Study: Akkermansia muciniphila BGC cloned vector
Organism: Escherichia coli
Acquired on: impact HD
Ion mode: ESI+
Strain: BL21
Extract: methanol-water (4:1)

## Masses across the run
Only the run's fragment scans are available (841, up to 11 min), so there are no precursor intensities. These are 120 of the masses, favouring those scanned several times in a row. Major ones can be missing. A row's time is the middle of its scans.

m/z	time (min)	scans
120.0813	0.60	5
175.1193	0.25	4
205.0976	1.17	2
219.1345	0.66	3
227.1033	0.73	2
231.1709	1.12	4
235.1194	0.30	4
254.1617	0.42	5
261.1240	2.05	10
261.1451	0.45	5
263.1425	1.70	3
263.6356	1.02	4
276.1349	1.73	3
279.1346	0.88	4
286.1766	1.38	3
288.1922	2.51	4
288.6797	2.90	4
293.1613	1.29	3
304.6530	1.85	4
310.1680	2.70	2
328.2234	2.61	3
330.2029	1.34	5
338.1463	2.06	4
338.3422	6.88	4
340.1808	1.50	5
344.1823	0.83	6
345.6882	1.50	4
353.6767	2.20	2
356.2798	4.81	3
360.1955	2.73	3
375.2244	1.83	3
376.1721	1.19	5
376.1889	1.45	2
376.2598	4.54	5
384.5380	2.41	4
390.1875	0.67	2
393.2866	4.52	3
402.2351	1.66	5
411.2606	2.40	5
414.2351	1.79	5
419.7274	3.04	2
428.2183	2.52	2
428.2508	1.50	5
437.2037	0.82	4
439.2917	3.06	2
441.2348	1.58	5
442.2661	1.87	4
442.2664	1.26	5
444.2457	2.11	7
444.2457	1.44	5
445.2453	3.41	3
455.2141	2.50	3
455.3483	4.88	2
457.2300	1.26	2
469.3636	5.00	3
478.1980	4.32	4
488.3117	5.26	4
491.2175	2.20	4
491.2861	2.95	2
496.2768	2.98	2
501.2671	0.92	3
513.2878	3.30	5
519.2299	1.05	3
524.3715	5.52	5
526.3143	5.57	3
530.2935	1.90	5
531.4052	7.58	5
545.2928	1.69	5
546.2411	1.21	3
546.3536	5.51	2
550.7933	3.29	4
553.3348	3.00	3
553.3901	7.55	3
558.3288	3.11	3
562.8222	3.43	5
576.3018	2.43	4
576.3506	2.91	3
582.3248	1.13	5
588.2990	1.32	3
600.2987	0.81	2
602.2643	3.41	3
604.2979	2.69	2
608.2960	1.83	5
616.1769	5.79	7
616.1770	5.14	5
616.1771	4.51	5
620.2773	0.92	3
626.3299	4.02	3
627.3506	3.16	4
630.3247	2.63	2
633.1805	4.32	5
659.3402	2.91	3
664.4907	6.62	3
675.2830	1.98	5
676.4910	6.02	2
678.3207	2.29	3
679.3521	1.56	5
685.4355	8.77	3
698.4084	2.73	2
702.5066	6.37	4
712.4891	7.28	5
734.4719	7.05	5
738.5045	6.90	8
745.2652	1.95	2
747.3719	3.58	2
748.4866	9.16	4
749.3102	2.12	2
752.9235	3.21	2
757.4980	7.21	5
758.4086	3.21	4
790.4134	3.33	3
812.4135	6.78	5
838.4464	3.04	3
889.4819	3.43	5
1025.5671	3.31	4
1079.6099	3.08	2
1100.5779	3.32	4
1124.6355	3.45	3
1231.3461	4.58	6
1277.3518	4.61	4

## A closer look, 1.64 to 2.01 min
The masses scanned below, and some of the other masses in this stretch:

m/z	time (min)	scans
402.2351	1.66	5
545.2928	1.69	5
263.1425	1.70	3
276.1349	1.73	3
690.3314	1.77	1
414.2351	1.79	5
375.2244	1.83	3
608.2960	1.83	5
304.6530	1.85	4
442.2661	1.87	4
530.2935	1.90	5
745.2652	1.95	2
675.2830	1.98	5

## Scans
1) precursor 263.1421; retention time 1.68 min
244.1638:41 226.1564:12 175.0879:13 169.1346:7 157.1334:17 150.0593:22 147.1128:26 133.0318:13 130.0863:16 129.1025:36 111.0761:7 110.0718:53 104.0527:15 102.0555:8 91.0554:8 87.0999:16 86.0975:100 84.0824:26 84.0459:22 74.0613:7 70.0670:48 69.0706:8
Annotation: Ion C11H23N2O3S+, likely [M+H]+ of C11H22N2O3S; structure open.
Structure candidates for C11H22N2O3S [M+H]+, most likely first: Leu-met, CSCCC(NC(=O)C(N)CC(C)C)C(=O)O 17% | H-Ile-Met-OH, CCC(C)C(N)C(=O)NC(CCSC)C(=O)O 6% | none of these 77%
Assigned peaks: 169.1346 C9H17N2O+ loss of C2H6O2S | 157.1334 C8H17N2O+ | 150.0593 C5H12NO2S+ | 147.1128 C6H15N2O2+ | 133.0318 C5H9O2S+ | 130.0863 C6H12NO2+ | 129.1025 C6H13N2O+ | 104.0527 C4H10NS+ | 102.0555 C4H8NO2+ | 91.0554 C7H7+ | 86.0975 C5H12N+ | 74.0613 C3H8NO+ | 69.0706 C5H9+

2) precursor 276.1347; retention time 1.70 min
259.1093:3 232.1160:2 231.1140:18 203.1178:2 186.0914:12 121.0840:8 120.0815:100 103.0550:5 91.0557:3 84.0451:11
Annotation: [M+H]+ of C14H17N3O3; a weak lead is Cyclo(S-Phe-S-Gln), NC(=O)CCC1NC(=O)C(Cc2ccccc2)NC1=O or something close to it.
Assigned peaks: 231.1140 C13H15N2O2+ loss of CH3NO | 186.0914 C12H12NO+ loss of C2H6N2O2 | 120.0815 C8H10N+ | 103.0550 C8H7+ | 84.0451 C4H6NO+

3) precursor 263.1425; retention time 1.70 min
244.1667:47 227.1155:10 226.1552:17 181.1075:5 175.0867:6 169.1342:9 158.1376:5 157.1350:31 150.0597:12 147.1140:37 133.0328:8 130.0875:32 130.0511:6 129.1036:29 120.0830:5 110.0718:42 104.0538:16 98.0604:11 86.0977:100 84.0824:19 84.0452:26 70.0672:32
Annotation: Ion formula probably C11H23N2O3S+. The call may need more than this one scan.
Structure candidates for C11H22N2O3S [M+H]+, most likely first: Leu-met, CSCCC(NC(=O)C(N)CC(C)C)C(=O)O 12% | H-Ile-Met-OH, CCC(C)C(N)C(=O)NC(CCSC)C(=O)O 4% | none of these 84%
Assigned peaks: 169.1342 C9H17N2O+ loss of C2H6O2S | 157.1350 C8H17N2O+ | 150.0597 C5H12NO2S+ | 147.1140 C6H15N2O2+ | 133.0328 C5H9O2S+ | 130.0875 C6H12NO2+ | 130.0511 C5H8NO3+ | 129.1036 C6H13N2O+ | 104.0538 C4H10NS+ | 98.0604 C5H8NO+ | 86.0977 C5H12N+ | 84.0452 C4H6NO+

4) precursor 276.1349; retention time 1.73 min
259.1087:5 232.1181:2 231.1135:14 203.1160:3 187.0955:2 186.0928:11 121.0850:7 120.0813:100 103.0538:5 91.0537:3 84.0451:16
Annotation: [M+H]+ of C14H17N3O3; a weak lead is Cyclo(S-Phe-S-Gln), NC(=O)CCC1NC(=O)C(Cc2ccccc2)NC1=O or something close to it. Class: Carboxylic acids and derivatives.
Assigned peaks: 259.1087 C14H15N2O3+ loss of NH3 | 231.1135 C13H15N2O2+ loss of CH3NO | 186.0928 C12H12NO+ loss of C2H6N2O2 | 120.0813 C8H10N+ | 103.0538 C8H7+ | 84.0451 C4H6NO+

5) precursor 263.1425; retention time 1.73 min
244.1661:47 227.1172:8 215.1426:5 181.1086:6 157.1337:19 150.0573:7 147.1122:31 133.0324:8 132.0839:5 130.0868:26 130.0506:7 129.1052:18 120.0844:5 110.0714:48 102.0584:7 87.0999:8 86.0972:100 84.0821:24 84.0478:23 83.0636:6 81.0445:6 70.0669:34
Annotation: Ion formula probably C11H23N2O3S+. The call may need more than this one scan.

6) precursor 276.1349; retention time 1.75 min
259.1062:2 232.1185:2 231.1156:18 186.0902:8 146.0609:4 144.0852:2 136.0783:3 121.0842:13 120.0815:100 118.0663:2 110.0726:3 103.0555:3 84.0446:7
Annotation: [M+H]+ of C14H17N3O3; a weak lead is Cyclo(S-Phe-S-Gln), NC(=O)CCC1NC(=O)C(Cc2ccccc2)NC1=O or something close to it. Class: Carboxylic acids and derivatives.
Assigned peaks: 146.0609 C9H8NO+ | 120.0815 C8H10N+ | 84.0446 C4H6NO+

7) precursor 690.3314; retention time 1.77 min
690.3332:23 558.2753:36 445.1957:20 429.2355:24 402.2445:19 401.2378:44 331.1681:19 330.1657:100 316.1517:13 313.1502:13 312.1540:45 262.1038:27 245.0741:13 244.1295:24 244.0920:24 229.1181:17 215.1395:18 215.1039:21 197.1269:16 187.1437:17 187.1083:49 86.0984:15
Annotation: Ion C28H48N7O13+, likely [M+H]+ of C28H47N7O13; structure open.
Assigned peaks: 690.3332 C28H48N7O13+ (precursor) | 558.2753 C19H40N7O12+ | 445.1957 C18H29N4O9+ | 313.1502 C12H25O9+ | 262.1038 C9H16N3O6+ | 245.0741 C4H13N4O8+ | 244.1295 C10H18N3O4+ | 215.1395 C10H19N2O3+ | 197.1269 C8H15N5O+• | 187.1083 C8H15N2O3+

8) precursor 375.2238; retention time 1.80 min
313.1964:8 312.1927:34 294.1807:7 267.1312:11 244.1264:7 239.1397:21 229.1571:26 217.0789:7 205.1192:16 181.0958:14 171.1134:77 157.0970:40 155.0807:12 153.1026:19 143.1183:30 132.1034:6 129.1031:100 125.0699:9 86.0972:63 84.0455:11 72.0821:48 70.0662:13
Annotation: Ion C16H31N4O6+, likely [M+H]+ of C16H30N4O6; structure open.
Assigned peaks: 312.1927 C15H26N3O4+ loss of CH5NO2 | 267.1312 C8H19N4O6+ | 239.1397 C12H19N2O3+ | 205.1192 C8H17N2O4+ | 171.1134 C8H15N2O2+ | 157.0970 C7H13N2O2+ | 153.1026 C8H13N2O+ | 143.1183 C7H15N2O+ | 132.1034 C6H14NO2+ | 129.1031 C6H13N2O+ | 86.0972 C5H12N+ | 84.0455 C4H6NO+ | 70.0662 C4H8N+

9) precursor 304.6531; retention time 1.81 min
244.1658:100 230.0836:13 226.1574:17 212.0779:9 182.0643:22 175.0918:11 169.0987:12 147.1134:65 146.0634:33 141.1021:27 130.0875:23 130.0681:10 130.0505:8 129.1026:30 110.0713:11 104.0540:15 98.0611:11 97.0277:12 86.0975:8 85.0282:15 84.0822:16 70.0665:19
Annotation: By mass alone: 98.0611 C5H8NO+, 85.0282 C4H5O2+.

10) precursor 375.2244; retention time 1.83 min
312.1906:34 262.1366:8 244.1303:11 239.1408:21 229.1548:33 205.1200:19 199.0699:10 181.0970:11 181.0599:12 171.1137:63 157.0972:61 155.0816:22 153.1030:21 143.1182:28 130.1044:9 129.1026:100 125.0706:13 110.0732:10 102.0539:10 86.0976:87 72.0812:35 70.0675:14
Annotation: Ion C16H31N4O6+, likely [M+H]+ of C16H30N4O6; structure open.
Assigned peaks: 244.1303 C10H18N3O4+ | 239.1408 C12H19N2O3+ | 229.1548 C11H21N2O3+ | 205.1200 C8H17N2O4+ | 181.0970 C9H13N2O2+ | 171.1137 C8H15N2O2+ | 157.0972 C7H13N2O2+ | 155.0816 C7H11N2O2+ | 153.1030 C8H13N2O+ | 143.1182 C7H15N2O+ | 129.1026 C6H13N2O+ | 125.0706 C6H9N2O+ | 86.0976 C5H12N+ | 72.0812 C4H10N+

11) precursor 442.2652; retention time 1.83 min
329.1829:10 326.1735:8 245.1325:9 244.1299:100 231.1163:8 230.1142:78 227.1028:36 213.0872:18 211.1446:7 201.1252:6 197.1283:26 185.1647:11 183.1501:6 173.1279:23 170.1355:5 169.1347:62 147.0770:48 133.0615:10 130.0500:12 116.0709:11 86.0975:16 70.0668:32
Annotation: By mass alone: 169.1347 C9H17N2O+, 147.0770 C5H11N2O3+, 130.0500 C5H8NO3+, 116.0709 C5H10NO2+.

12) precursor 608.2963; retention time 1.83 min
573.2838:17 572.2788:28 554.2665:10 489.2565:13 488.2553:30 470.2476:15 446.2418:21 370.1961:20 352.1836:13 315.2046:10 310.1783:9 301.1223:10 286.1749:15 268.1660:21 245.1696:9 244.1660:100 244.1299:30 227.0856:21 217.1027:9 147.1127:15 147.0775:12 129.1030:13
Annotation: By mass alone: 147.1127 C6H15N2O2+, 129.1030 C6H13N2O+.

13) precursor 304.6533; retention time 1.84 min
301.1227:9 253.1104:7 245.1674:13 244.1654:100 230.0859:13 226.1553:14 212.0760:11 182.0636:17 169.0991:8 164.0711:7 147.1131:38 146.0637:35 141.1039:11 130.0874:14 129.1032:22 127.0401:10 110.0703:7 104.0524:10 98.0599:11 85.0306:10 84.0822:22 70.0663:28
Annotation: No annotation.

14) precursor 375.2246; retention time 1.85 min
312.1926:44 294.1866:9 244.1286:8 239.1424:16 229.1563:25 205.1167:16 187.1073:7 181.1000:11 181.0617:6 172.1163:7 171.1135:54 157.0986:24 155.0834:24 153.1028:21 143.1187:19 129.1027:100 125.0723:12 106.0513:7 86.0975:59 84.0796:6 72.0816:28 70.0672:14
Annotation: Ion C16H31N4O6+, likely [M+H]+ of C16H30N4O6; structure open.
Assigned peaks: 312.1926 C15H26N3O4+ loss of CH5NO2 | 239.1424 C15H17N3+• | 229.1563 C11H21N2O3+ | 181.0617 C8H9N2O3+ | 171.1135 C8H15N2O2+ | 157.0986 C7H13N2O2+ | 153.1028 C8H13N2O+ | 143.1187 C7H15N2O+ | 129.1027 C6H13N2O+ | 125.0723 C6H9N2O+ | 86.0975 C5H12N+ | 72.0816 C4H10N+

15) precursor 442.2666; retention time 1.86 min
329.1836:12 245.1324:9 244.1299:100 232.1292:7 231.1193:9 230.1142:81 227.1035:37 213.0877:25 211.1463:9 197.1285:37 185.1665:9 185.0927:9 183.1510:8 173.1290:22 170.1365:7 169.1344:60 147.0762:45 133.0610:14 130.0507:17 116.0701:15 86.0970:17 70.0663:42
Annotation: Ion formula probably C20H36N5O6+. The call may need more than this one scan.
Assigned peaks: 329.1836 C14H25N4O5+ | 244.1299 C10H18N3O4+ | 232.1292 C9H18N3O4+ | 230.1142 C9H16N3O4+ | 227.1035 C10H15N2O4+ | 213.0877 C9H13N2O4+ | 197.1285 C10H17N2O2+ | 185.1665 C10H21N2O+ | 185.0927 C8H13N2O3+ | 173.1290 C8H17N2O2+ | 169.1344 C9H17N2O+ | 147.0762 C5H11N2O3+ | 133.0610 C4H9N2O3+ | 130.0507 C5H8NO3+ | 116.0701 C5H10NO2+ | 86.0970 C5H12N+ | 70.0663 C4H8N+

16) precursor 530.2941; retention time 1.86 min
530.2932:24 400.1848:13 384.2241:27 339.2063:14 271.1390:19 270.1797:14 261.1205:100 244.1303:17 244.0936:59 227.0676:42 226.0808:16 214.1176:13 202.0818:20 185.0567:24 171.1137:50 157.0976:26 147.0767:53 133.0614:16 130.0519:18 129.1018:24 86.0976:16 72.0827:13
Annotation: [M+H]+ of C22H39N7O8; a weak lead is CCC(C)C(N)C(=O)NCC(=O)NC(C(=O)NC(CC(N)=O)C(=O)NC(CCC(N)=O)C(=O)O)C(C)C or something close to it. Class: Polypeptides.
Structure candidates for C22H39N7O8 [M+H]+, most likely first: CCC(C)C(N)C(=O)NCC(=O)NC(C(=O)NC(CC(N)=O)C(=O)NC(CCC(N)=O)C(=O)O)C(C)C 14% | CC(C)CC(N)C(=O)NCC(=O)NC(C(=O)NC(CC(N)=O)C(=O)NC(CCC(N)=O)C(=O)O)C(C)C (in silico) 3% | none of these 83%
Assigned peaks: 530.2932 C22H40N7O8+ (precursor) | 400.1848 C16H26N5O7+ | 384.2241 C17H30N5O5+ | 271.1390 C10H23O8+ | 270.1797 C11H22N6O2+• | 261.1205 C9H17N4O5+ | 244.1303 C10H18N3O4+ | 244.0936 C9H14N3O5+ | 214.1176 C7H14N6O2+• | 185.0567 C7H9N2O4+ | 171.1137 C8H15N2O2+ | 157.0976 C7H13N2O2+ | 147.0767 C5H11N2O3+ | 133.0614 C4H9N2O3+ | 129.1018 C6H13N2O+ | 86.0976 C5H12N+

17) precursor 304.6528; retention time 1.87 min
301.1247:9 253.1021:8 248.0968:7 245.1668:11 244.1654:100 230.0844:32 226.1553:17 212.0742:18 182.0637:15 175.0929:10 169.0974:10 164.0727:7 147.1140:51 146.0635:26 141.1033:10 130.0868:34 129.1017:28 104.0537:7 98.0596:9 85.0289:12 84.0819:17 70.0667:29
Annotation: By mass alone: 85.0289 C4H5O2+.

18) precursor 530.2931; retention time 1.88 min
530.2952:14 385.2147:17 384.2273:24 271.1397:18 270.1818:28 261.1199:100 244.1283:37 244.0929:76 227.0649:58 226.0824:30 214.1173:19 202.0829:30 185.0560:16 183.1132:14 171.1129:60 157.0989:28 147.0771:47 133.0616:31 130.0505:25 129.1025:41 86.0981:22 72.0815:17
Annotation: [M+H]+ of C22H39N7O8; a weak lead is CCC(C)C(N)C(=O)NCC(=O)NC(C(=O)NC(CC(N)=O)C(=O)NC(CCC(N)=O)C(=O)O)C(C)C or something close to it. Class: Polypeptides.
Structure candidates for C22H39N7O8 [M+H]+, most likely first: CCC(C)C(N)C(=O)NCC(=O)NC(C(=O)NC(CC(N)=O)C(=O)NC(CCC(N)=O)C(=O)O)C(C)C 13% | CC(C)CC(N)C(=O)NCC(=O)NC(C(=O)NC(CC(N)=O)C(=O)NC(CCC(N)=O)C(=O)O)C(C)C (in silico) 3% | none of these 84%
Assigned peaks: 530.2952 C22H40N7O8+ (precursor) | 271.1397 C10H23O8+ | 270.1818 C13H24N3O3+ | 261.1199 C9H17N4O5+ | 244.1283 C8H16N6O3+• | 244.0929 C9H14N3O5+ | 226.0824 C9H12N3O4+ | 214.1173 C7H14N6O2+• | 202.0829 C7H12N3O4+ | 185.0560 C7H9N2O4+ | 183.1132 C9H15N2O2+ | 171.1129 C8H15N2O2+ | 147.0771 C5H11N2O3+ | 133.0616 C4H9N2O3+ | 130.0505 C5H8NO3+ | 129.1025 C6H13N2O+ | 72.0815 C4H10N+

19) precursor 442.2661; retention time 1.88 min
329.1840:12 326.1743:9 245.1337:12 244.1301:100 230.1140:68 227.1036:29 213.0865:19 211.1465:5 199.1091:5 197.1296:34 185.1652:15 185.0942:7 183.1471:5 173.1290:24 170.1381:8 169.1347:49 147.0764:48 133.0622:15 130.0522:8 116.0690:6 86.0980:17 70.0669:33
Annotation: By mass alone: 173.1290 C8H17N2O2+, 169.1347 C9H17N2O+, 147.0764 C5H11N2O3+.

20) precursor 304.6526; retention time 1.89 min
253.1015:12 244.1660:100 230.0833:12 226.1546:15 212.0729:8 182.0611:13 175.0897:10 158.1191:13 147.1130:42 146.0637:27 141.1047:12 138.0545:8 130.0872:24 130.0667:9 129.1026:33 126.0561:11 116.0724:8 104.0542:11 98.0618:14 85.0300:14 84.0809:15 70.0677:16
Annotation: By mass alone: 84.0809 C5H10N+. Often a marker: 84.0809 (lysine or pipecolate immonium); isomers are possible.

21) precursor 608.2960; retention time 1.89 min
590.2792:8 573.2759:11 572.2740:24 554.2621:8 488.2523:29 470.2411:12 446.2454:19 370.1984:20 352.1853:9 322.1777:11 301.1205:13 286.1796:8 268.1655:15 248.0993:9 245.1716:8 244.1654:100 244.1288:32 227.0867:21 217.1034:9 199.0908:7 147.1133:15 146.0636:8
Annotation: Losses from the precursor: C6H10O5 to 446.2454. By mass alone: 147.1133 C6H15N2O2+.

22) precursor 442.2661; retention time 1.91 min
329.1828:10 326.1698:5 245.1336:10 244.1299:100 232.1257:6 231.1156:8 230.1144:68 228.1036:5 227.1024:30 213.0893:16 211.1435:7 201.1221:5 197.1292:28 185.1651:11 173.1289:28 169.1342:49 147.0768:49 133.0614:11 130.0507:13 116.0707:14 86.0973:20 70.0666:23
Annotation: By mass alone: 169.1342 C9H17N2O+, 147.0768 C5H11N2O3+, 130.0507 C5H8NO3+, 116.0707 C5H10NO2+, 86.0973 C5H12N+. Often a marker: 86.0973 (leucine or isoleucine immonium); isomers are possible.

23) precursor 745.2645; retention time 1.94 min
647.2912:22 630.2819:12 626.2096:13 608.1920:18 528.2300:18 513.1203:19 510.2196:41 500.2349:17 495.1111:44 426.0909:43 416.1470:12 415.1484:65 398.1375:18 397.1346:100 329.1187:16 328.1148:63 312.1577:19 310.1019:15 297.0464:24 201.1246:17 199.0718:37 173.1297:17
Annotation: Losses from the precursor: H3PO4 to 647.2912.

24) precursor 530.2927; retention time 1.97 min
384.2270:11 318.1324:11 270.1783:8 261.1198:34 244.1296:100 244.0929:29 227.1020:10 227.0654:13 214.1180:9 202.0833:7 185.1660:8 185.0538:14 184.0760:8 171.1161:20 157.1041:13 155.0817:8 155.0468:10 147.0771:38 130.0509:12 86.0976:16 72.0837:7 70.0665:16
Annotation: Ion C22H40N7O8+, likely [M+H]+ of C22H39N7O8; structure open. A better scan would help confirm this.
Structure candidates for C22H39N7O8 [M+H]+, most likely first: CCC(C)C(N)C(=O)NCC(=O)NC(C(=O)NC(CC(N)=O)C(=O)NC(CCC(N)=O)C(=O)O)C(C)C 11% | none of these 89%
Assigned peaks: 318.1324 C14H22O8+• | 270.1783 C8H24N5O5+ | 261.1198 C9H17N4O5+ | 244.1296 C10H18N3O4+ | 244.0929 C9H14N3O5+ | 227.1020 C8H13N5O3+• | 202.0833 C7H12N3O4+ | 185.1660 C10H21N2O+ | 184.0760 C12H10NO+ | 155.0817 C7H11N2O2+ | 147.0771 C5H11N2O3+ | 130.0509 C5H8NO3+ | 86.0976 C5H12N+

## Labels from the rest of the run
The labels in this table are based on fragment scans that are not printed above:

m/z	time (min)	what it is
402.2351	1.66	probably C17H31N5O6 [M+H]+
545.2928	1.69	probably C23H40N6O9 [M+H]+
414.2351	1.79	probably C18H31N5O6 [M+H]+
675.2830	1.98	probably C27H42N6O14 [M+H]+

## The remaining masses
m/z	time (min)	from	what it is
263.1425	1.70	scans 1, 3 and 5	probably C11H22N2O3S [M+H]+
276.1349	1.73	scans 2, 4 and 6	tentatively Cyclo(S-Phe-S-Gln) or an isomer, C14H17N3O3 [M+H]+
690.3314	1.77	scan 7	probably C28H47N7O13 [M+H]+
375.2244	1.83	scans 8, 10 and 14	probably C16H30N4O6 [M+H]+
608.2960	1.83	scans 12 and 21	unknown
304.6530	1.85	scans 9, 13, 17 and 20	unknown
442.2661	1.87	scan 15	tentatively C20H36N5O6+
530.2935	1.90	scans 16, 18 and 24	tentatively CCC(C)C(N)C(=O)NCC(=O)NC(C(=O)NC(CC(N)=O)C(=O)NC(CCC(N)=O)C(=O)O)C(C)C or an isomer, C22H39N7O8 [M+H]+
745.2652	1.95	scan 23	unknown